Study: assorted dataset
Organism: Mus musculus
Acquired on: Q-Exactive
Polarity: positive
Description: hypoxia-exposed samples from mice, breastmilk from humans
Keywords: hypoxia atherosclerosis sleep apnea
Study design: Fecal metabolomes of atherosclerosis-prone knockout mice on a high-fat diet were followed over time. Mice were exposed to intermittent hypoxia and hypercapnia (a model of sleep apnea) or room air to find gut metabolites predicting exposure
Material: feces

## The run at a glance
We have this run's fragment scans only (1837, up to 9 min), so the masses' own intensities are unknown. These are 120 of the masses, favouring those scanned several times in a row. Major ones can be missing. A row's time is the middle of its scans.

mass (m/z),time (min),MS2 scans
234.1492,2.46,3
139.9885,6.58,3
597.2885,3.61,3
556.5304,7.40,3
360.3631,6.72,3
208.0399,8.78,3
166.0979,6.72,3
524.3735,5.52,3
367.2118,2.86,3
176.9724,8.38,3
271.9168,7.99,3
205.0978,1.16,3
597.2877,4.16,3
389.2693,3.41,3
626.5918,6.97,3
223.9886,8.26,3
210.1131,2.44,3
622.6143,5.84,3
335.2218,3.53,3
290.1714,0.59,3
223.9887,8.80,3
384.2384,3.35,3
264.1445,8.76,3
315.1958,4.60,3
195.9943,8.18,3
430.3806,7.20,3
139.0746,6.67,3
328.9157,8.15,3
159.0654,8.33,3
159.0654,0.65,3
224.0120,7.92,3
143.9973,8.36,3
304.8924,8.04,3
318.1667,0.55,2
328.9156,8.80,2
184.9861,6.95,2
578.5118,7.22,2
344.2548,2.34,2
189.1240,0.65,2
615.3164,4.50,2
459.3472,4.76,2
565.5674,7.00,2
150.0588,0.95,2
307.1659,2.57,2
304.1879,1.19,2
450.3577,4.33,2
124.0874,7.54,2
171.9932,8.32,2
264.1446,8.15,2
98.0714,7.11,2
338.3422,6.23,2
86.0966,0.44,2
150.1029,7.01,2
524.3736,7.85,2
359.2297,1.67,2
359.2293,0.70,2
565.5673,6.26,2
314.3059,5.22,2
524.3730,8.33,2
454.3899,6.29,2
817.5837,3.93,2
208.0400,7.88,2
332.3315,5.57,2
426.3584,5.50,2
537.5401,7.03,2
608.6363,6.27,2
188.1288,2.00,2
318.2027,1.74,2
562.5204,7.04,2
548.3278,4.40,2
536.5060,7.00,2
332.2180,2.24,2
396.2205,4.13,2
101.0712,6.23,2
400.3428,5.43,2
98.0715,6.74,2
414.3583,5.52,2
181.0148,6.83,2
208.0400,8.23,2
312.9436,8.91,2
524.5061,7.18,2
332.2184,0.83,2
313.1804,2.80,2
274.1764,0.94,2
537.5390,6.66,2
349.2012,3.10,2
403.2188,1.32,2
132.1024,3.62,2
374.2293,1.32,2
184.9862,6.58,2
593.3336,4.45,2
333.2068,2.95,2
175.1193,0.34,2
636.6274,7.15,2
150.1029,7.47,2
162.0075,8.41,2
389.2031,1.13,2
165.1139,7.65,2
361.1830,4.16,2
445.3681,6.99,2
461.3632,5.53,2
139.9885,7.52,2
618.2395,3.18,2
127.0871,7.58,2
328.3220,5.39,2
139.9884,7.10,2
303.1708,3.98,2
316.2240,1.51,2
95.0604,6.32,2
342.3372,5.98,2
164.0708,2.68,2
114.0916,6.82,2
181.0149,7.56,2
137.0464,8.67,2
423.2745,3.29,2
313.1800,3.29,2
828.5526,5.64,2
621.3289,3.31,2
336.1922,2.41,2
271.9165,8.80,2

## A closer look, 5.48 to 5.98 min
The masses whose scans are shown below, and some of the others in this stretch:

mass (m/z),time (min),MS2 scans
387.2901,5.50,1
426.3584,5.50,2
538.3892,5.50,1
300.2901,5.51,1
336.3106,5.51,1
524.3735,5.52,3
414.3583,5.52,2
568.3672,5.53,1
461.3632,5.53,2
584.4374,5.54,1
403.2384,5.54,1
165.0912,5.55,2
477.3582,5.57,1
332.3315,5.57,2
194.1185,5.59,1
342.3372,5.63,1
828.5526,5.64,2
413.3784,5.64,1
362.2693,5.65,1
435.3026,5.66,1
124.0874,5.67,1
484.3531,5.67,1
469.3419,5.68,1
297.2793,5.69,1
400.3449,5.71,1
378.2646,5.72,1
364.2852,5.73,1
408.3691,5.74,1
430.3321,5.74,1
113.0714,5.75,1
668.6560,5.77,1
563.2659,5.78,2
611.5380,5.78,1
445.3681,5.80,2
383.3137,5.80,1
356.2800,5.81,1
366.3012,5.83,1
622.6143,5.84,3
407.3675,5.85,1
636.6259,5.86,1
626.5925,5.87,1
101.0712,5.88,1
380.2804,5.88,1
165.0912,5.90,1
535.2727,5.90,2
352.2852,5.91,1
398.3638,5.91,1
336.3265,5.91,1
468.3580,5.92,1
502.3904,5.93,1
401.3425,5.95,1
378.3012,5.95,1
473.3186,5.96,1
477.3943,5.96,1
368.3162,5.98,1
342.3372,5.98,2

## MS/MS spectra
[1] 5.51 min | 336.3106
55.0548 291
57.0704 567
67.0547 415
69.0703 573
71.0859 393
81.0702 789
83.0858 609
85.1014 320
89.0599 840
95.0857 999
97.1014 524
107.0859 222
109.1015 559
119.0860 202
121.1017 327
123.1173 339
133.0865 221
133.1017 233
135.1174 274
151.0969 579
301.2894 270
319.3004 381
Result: Likely formula C18H38O4 ([M+NH4]+, ion C18H42NO4+). Estimated probability 0.77.
Annotated peaks: m/z 151.0969 C6H15O4+ loss of C12H27N | m/z 135.1174 C10H15+ | m/z 133.1017 C10H13+ | m/z 123.1173 C9H15+ | m/z 121.1017 C9H13+ | m/z 119.0860 C9H11+ | m/z 109.1015 C8H13+ | m/z 107.0859 C8H11+ | m/z 97.1014 C7H13+ | m/z 95.0857 C7H11+ | m/z 85.1014 C6H13+ | m/z 83.0858 C6H11+ | m/z 81.0702 C6H9+ | m/z 71.0859 C5H11+ | m/z 69.0703 C5H9+ | m/z 67.0547 C5H7+ | m/z 57.0704 C4H9+ | m/z 55.0548 C4H7+

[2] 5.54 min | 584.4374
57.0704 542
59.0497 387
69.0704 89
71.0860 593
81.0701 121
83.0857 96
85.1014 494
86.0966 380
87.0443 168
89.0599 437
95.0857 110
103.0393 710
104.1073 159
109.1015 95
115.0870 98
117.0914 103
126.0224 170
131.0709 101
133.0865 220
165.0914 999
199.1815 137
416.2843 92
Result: Tentative composition C29H62NO10+. Estimated probability 0.76.
Annotated peaks: m/z 165.0914 C10H13O2+ | m/z 133.0865 C6H13O3+ | m/z 131.0709 C6H11O3+ | m/z 117.0914 C6H13O2+ | m/z 109.1015 C8H13+ | m/z 103.0393 C4H7O3+ | m/z 95.0857 C7H11+ | m/z 89.0599 C4H9O2+ | m/z 87.0443 C4H7O2+ | m/z 85.1014 C6H13+ | m/z 83.0857 C6H11+ | m/z 81.0701 C6H9+ | m/z 71.0860 C5H11+ | m/z 69.0704 C5H9+ | m/z 59.0497 C3H7O+ | m/z 57.0704 C4H9+

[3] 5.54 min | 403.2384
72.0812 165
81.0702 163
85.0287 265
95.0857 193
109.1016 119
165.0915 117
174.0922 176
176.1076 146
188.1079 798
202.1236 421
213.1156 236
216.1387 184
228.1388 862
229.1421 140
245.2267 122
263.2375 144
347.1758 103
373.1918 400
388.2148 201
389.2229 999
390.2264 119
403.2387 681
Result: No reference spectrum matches. Candidate ion formulas, none certain: C26H31N2O2+, score 0.83. If right, neutral C26H30N2O2, [M+H]+. Under C26H31N2O2+: assigned product ions: 389.2229 C25H29N2O2+, 373.1918 C24H25N2O2+, 347.1758 C22H23N2O2+, 228.1388 C15H18NO+, 216.1387 C14H18NO+, 202.1236 C13H16NO+, 188.1079 C12H14NO+, 176.1076 C11H14NO+, 174.0922 C11H12NO+, 165.0915 C10H13O2+, 109.1016 C8H13+, 95.0857 C7H11+, 85.0287 C4H5O2+, 81.0702 C6H9+, 72.0812 C4H10N+. Mass differences fit C4H8 to 347.1758.

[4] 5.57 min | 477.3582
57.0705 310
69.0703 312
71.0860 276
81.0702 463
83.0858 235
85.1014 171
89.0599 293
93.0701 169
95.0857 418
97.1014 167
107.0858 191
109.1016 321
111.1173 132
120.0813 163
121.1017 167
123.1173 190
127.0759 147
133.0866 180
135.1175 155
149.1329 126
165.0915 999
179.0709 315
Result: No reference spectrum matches. No formula scored well. By mass alone: 149.1329 C11H17+, 135.1175 C10H15+, 133.0866 C6H13O3+, 127.0759 C7H11O2+, 123.1173 C9H15+, 121.1017 C9H13+, 120.0813 C8H10N+, 111.1173 C8H15+, 109.1016 C8H13+, 107.0858 C8H11+, 97.1014 C7H13+, 95.0857 C7H11+, 93.0701 C7H9+, 89.0599 C4H9O2+, 85.1014 C6H13+, 83.0858 C6H11+, 81.0702 C6H9+, 71.0860 C5H11+, 69.0703 C5H9+, 57.0705 C4H9+.

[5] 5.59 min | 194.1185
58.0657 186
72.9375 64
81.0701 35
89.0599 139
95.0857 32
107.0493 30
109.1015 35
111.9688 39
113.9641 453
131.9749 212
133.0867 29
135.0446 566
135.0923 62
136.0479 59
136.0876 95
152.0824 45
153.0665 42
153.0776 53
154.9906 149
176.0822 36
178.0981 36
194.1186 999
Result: Tentative composition C11H16NO2+.

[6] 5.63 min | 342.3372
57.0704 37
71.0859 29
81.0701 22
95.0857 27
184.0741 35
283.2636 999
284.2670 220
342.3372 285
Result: [M]+ of C21H44NO2; a weak lead is hexadecanoylcholine, CCCCCCCCCCCCCCCC(=O)OCC[N+](C)(C)C or something close to it. Estimated probability 0.51. Class: Organonitrogen compounds.
Structure candidates for C21H44NO2 [M]+, most likely first: 39% hexadecanoylcholine, CCCCCCCCCCCCCCCC(=O)OCC[N+](C)(C)C | 61% not listed
Annotated peaks: m/z 342.3372 C21H44NO2+ precursor | m/z 283.2636 C18H35O2+ loss of C3H9N

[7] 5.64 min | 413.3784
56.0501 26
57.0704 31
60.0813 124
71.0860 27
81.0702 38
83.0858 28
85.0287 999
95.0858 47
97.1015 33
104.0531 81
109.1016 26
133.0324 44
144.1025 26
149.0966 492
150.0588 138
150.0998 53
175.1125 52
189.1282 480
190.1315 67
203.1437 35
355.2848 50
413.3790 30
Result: Tentative composition C29H49O+. Much of the strong signal is not assigned to this ion.

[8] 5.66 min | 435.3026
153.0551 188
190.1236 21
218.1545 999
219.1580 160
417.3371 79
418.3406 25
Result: Tentative composition C28H39N2O2+. Estimated probability 0.73.
Annotated peaks: m/z 218.1545 C14H20NO+

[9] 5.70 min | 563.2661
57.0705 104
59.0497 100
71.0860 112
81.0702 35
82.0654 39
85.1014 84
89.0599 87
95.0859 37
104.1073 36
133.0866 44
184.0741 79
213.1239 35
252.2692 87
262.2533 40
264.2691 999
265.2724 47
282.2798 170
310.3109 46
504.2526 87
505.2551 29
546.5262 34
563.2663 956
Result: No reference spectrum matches. Candidate ion formulas, none certain: C21H43N2O15+, score 0.29. By mass alone: 89.0599 C4H9O2+, 85.1014 C6H13+, 71.0860 C5H11+, 59.0497 C3H7O+, 57.0705 C4H9+.

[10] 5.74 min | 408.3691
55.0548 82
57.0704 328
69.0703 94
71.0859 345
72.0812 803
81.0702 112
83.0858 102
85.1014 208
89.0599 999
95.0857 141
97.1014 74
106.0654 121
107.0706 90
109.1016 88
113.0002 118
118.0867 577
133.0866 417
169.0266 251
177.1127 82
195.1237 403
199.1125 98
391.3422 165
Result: Tentative composition C22H50NO5+. Estimated probability 0.76.
Annotated peaks: m/z 391.3422 C22H47O5+ loss of NH3 | m/z 195.1237 C8H19O5+ | m/z 109.1016 C8H13+ | m/z 107.0706 C4H11O3+ | m/z 97.1014 C7H13+ | m/z 95.0857 C7H11+ | m/z 85.1014 C6H13+ | m/z 83.0858 C6H11+ | m/z 81.0702 C6H9+ | m/z 71.0859 C5H11+ | m/z 69.0703 C5H9+ | m/z 57.0704 C4H9+ | m/z 55.0548 C4H7+

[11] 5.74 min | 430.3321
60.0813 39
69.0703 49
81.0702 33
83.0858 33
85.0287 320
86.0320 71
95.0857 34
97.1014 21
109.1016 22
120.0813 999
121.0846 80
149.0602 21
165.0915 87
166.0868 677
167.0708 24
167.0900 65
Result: Tentatively the lipid FA 18:1 amide of phenylalanine (C27H43NO3, [M+H]+). Estimated probability 0.51.
Annotated peaks: m/z 166.0868 C9H12NO2+ | m/z 165.0915 C10H13O2+ | m/z 120.0813 C8H10N+ | m/z 85.0287 C4H5O2+ | m/z 69.0703 C5H9+

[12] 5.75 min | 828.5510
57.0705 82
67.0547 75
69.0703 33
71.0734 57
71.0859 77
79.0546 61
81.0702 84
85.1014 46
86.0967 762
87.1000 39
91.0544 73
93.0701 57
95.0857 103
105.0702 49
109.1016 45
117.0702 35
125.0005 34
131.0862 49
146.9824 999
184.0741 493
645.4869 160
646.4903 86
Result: Likely formula C46H80NO8P ([M+Na]+, ion C46H80NNaO8P+). Estimated probability 0.84. Class: Glycerophospholipids.
Annotated peaks: m/z 146.9824 C2H5NaO4P+ | m/z 131.0862 C10H11+ | m/z 109.1016 C8H13+ | m/z 105.0702 C8H9+ | m/z 95.0857 C7H11+ | m/z 93.0701 C7H9+ | m/z 91.0544 C7H7+ | m/z 86.0967 C5H12N+ | m/z 85.1014 C6H13+ | m/z 81.0702 C6H9+ | m/z 79.0546 C6H7+ | m/z 71.0859 C5H11+ | m/z 67.0547 C5H7+ | m/z 57.0705 C4H9+

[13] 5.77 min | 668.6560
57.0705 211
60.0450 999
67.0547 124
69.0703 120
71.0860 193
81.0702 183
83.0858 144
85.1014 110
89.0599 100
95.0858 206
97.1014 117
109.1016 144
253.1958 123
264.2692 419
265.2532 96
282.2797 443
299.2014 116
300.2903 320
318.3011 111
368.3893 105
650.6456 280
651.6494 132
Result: Likely the lipid Cer 42:0;O3 (C42H85NO4, [M+H]+). Estimated probability 0.72.
Annotated peaks: m/z 650.6456 C42H84NO3+ loss of H2O | m/z 368.3893 C24H50NO+ | m/z 318.3011 C18H40NO3+ | m/z 300.2903 C18H38NO2+ | m/z 282.2797 C18H36NO+ | m/z 265.2532 C18H33O+ | m/z 264.2692 C18H34N+ | m/z 109.1016 C8H13+ | m/z 97.1014 C7H13+ | m/z 95.0858 C7H11+ | m/z 85.1014 C6H13+ | m/z 83.0858 C6H11+ | m/z 81.0702 C6H9+ | m/z 71.0860 C5H11+ | m/z 69.0703 C5H9+ | m/z 67.0547 C5H7+ | m/z 60.0450 C2H6NO+ | m/z 57.0705 C4H9+

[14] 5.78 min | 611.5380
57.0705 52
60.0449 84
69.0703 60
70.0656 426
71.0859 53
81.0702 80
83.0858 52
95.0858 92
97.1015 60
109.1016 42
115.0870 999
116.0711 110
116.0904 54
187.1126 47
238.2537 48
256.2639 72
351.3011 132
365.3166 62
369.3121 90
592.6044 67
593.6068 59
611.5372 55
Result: [M+H]+ of C36H70N2O5; a weak lead is 5-amino-2-(9-tridecanoyloxyoctadecanoylamino)pentanoic acid, CCCCCCCCCCCCC(=O)OC(CCCCCCCCC)CCCCCCCC(=O)NC(CCCN)C(=O)O or something close to it. Estimated probability 0.52. Class: Carboxylic acids and derivatives.
Annotated peaks: m/z 611.5372 C36H71N2O5+ precursor | m/z 369.3121 C21H41N2O3+ | m/z 365.3166 C22H41N2O2+ | m/z 351.3011 C21H39N2O2+ | m/z 256.2639 C16H34NO+ | m/z 238.2537 C16H32N+ | m/z 187.1126 C13H15O+ | m/z 116.0711 C5H10NO2+ | m/z 115.0870 C5H11N2O+ | m/z 109.1016 C8H13+ | m/z 97.1015 C7H13+ | m/z 95.0858 C7H11+ | m/z 83.0858 C6H11+ | m/z 81.0702 C6H9+ | m/z 71.0859 C5H11+ | m/z 70.0656 C4H8N+ | m/z 69.0703 C5H9+ | m/z 60.0449 C2H6NO+ | m/z 57.0705 C4H9+

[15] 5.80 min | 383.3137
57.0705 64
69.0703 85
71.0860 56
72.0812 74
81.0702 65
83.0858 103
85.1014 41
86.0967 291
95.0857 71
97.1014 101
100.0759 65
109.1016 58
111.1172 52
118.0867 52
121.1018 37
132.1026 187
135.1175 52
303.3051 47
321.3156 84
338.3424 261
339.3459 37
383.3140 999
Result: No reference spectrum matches. No formula scored well. By mass alone: 135.1175 C10H15+, 132.1026 C6H14NO2+, 121.1018 C9H13+, 118.0867 C5H12NO2+, 111.1172 C8H15+, 109.1016 C8H13+, 100.0759 C5H10NO+, 97.1014 C7H13+, 95.0857 C7H11+, 86.0967 C5H12N+, 85.1014 C6H13+, 83.0858 C6H11+, 81.0702 C6H9+, 72.0812 C4H10N+, 71.0860 C5H11+, 69.0703 C5H9+, 57.0705 C4H9+.

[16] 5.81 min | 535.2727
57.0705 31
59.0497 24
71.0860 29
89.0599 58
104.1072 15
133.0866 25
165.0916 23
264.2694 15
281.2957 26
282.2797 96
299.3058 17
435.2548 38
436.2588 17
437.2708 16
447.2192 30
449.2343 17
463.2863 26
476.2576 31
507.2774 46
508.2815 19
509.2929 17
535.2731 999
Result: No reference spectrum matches. No formula scored well. Mass differences fit CO to 507.2774. By mass alone: 165.0916 C10H13O2+, 133.0866 C6H13O3+, 104.1072 C5H14NO+, 89.0599 C4H9O2+, 71.0860 C5H11+, 59.0497 C3H7O+, 57.0705 C4H9+.

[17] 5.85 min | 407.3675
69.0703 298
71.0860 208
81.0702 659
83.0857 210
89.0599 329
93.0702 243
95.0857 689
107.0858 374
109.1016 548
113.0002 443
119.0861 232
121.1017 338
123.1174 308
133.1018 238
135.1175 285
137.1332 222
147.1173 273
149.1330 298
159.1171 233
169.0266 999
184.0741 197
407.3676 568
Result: Ion formula C30H47+; adduct and structure open. Estimated probability 0.97.
Annotated peaks: m/z 407.3676 C30H47+ precursor | m/z 159.1171 C12H15+ | m/z 149.1330 C11H17+ | m/z 147.1173 C11H15+ | m/z 137.1332 C10H17+ | m/z 135.1175 C10H15+ | m/z 133.1018 C10H13+ | m/z 123.1174 C9H15+ | m/z 121.1017 C9H13+ | m/z 119.0861 C9H11+ | m/z 109.1016 C8H13+ | m/z 107.0858 C8H11+ | m/z 95.0857 C7H11+ | m/z 93.0702 C7H9+ | m/z 83.0857 C6H11+ | m/z 81.0702 C6H9+ | m/z 71.0860 C5H11+ | m/z 69.0703 C5H9+

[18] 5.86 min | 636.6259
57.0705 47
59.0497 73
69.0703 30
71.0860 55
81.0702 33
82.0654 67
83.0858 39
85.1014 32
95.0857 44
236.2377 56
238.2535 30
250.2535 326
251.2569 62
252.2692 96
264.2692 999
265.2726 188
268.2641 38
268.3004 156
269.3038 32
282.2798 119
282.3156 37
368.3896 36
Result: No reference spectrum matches. No formula scored well. By mass alone: 82.0654 C5H8N+, 71.0860 C5H11+, 59.0497 C3H7O+.

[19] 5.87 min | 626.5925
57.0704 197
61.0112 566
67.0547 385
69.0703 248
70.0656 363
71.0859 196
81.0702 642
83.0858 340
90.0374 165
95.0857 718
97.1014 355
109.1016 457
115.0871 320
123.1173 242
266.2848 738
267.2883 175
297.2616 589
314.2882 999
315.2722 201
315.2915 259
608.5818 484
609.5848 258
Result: Tentative composition C39H80NO2S+. Estimated probability 0.59.
Structure candidates for C39H79NO2S [M+H]+, most likely first: 12% CCCCCCCCCCCCCCCCCCCC(=O)NC(CSC)C(O)CCCCCCCCCCCCCCC (in silico) | 88% not listed
Annotated peaks: m/z 608.5818 C39H78NOS+ loss of H2O | m/z 315.2722 C19H39OS+ | m/z 314.2882 C19H40NS+ | m/z 297.2616 C19H37S+ | m/z 266.2848 C18H36N+ | m/z 123.1173 C9H15+ | m/z 109.1016 C8H13+ | m/z 97.1014 C7H13+ | m/z 95.0857 C7H11+ | m/z 90.0374 C3H8NS+ | m/z 83.0858 C6H11+ | m/z 81.0702 C6H9+ | m/z 71.0859 C5H11+ | m/z 70.0656 C4H8N+ | m/z 69.0703 C5H9+ | m/z 67.0547 C5H7+ | m/z 61.0112 C2H5S+ | m/z 57.0704 C4H9+

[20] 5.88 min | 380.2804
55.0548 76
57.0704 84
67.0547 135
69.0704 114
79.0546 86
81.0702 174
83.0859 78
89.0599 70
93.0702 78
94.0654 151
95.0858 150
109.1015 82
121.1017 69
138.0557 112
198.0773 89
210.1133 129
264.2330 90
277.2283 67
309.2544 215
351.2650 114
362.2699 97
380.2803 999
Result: Ion formula C22H38NO4+; adduct and structure open. Estimated probability 0.97.
Annotated peaks: m/z 380.2803 C22H38NO4+ precursor | m/z 362.2699 C22H36NO3+ loss of H2O | m/z 264.2330 C17H30NO+ loss of C5H8O3 | m/z 210.1133 C11H16NO3+ loss of C11H22O | m/z 198.0773 C9H12NO4+ loss of C13H26 | m/z 138.0557 C7H8NO2+ | m/z 121.1017 C9H13+ | m/z 109.1015 C8H13+ | m/z 95.0858 C7H11+ | m/z 94.0654 C6H8N+ | m/z 93.0702 C7H9+ | m/z 83.0859 C6H11+ | m/z 81.0702 C6H9+ | m/z 79.0546 C6H7+ | m/z 69.0704 C5H9+ | m/z 67.0547 C5H7+ | m/z 57.0704 C4H9+ | m/z 55.0548 C4H7+

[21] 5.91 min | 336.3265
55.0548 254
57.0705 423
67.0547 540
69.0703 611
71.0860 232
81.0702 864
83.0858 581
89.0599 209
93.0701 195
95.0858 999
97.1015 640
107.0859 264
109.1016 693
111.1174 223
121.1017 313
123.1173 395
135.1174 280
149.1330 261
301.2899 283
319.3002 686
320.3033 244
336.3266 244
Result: Tentatively the lipid FA 22:2 amide (C22H41NO, [M+H]+). Estimated probability 0.61.
Annotated peaks: m/z 336.3266 C22H42NO+ precursor | m/z 319.3002 C22H39O+ loss of NH3 | m/z 301.2899 C22H37+ loss of H2O + NH3 | m/z 149.1330 C11H17+ loss of C11H25NO | m/z 135.1174 C10H15+ | m/z 123.1173 C9H15+ | m/z 121.1017 C9H13+ | m/z 111.1174 C8H15+ | m/z 109.1016 C8H13+ | m/z 107.0859 C8H11+ | m/z 97.1015 C7H13+ | m/z 95.0858 C7H11+ | m/z 93.0701 C7H9+ | m/z 83.0858 C6H11+ | m/z 81.0702 C6H9+ | m/z 71.0860 C5H11+ | m/z 69.0703 C5H9+ | m/z 67.0547 C5H7+ | m/z 57.0705 C4H9+ | m/z 55.0548 C4H7+

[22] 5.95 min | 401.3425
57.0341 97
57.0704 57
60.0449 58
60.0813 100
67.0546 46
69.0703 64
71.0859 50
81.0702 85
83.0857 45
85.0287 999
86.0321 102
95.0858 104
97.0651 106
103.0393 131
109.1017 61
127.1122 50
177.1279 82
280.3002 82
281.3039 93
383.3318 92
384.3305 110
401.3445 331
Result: Likely formula C27H44O2 ([M+H]+, ion C27H45O2+). Estimated probability 0.82. Class: Steroids and steroid derivatives.
Structure candidates for C27H44O2 [M+H]+, most likely first: 18% 7-Oxocholesterol, CC(C)CCCC(C)C1CCC2C3C(=O)C=C4CC(O)CCC4(C)C3CCC12C | 9% C=C1CC(O)C(O)CC1=CC=C1CCCC2(C)C1CCC2C(C)CCCC(C)C | 5% CC(C)CCCC(C)C1CCC2C3CCC4CC(=O)C(=O)CC4(C)C3CCC12C | 4% CC(C)CCCC(C)C1CCC2C3C(=O)C=C4CCCC(O)C4(C)C3CCC12C | 3% CC(C)CCCC(C)C1CCC2C3CC(=O)C4=CC(O)CCC4(C)C3CCC12C (in silico) | 61% not listed
Annotated peaks: m/z 401.3445 C27H45O2+ precursor | m/z 383.3318 C27H43O+ loss of H2O | m/z 177.1279 C12H17O+ | m/z 127.1122 C8H15O+ | m/z 109.1017 C8H13+ | m/z 97.0651 C6H9O+ | m/z 95.0858 C7H11+ | m/z 85.0287 C4H5O2+ | m/z 83.0857 C6H11+ | m/z 81.0702 C6H9+ | m/z 71.0859 C5H11+ | m/z 69.0703 C5H9+ | m/z 67.0546 C5H7+ | m/z 57.0704 C4H9+ | m/z 57.0341 C3H5O+

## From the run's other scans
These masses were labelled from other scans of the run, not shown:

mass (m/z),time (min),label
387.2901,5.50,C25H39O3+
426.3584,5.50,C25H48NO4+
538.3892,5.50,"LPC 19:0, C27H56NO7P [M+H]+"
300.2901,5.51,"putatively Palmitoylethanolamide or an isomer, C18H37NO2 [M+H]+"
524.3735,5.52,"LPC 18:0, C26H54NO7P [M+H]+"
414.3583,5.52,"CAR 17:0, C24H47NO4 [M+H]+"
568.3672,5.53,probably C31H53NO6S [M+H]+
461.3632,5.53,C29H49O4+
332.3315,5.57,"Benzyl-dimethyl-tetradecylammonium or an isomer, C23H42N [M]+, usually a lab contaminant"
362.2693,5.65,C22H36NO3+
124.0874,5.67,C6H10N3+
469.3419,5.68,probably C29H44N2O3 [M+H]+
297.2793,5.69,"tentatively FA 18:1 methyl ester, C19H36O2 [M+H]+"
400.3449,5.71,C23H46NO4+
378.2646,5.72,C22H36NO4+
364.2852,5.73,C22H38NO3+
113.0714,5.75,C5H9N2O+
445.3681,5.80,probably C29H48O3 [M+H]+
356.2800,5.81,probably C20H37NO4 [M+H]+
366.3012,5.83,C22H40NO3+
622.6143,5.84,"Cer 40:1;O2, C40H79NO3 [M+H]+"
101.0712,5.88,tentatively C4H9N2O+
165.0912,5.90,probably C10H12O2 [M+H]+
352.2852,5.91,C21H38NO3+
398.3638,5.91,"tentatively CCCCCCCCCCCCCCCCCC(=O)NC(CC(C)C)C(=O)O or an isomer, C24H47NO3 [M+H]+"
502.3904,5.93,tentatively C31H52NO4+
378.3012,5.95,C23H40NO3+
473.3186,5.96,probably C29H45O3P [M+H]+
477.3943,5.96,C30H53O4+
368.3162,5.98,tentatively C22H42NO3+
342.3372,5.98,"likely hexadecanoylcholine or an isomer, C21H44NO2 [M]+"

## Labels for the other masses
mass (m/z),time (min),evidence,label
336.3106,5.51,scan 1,probably C18H38O4 [M+NH4]+
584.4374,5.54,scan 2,tentatively C29H62NO10+
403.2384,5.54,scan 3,unknown
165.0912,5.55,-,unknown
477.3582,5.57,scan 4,unknown
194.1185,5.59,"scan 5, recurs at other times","tentatively C11H16NO2+ (perhaps background, or a peak's tail)"
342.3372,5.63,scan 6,"tentatively hexadecanoylcholine or an isomer, C21H44NO2 [M]+"
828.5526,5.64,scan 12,probably C46H80NO8P [M+Na]+
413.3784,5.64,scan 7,tentatively C29H49O+ (the spectrum may be mixed)
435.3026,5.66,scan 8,tentatively C28H39N2O2+
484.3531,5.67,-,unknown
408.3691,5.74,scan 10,tentatively C22H50NO5+
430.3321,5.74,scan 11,"tentatively FA 18:1 amide of phenylalanine, C27H43NO3 [M+H]+"
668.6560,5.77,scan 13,"likely Cer 42:0;O3, C42H85NO4 [M+H]+"
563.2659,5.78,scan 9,unknown
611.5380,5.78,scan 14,"tentatively 5-amino-2-(9-tridecanoyloxyoctadecanoylamino)pentanoic acid or an isomer, C36H70N2O5 [M+H]+"
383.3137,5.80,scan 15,unknown
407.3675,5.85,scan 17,C30H47+
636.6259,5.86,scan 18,unknown
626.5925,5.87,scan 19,tentatively C39H80NO2S+
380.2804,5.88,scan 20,C22H38NO4+
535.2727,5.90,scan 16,unknown
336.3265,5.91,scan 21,"tentatively FA 22:2 amide, C22H41NO [M+H]+, usually a lab contaminant"
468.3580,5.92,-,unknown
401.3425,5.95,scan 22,probably C27H44O2 [M+H]+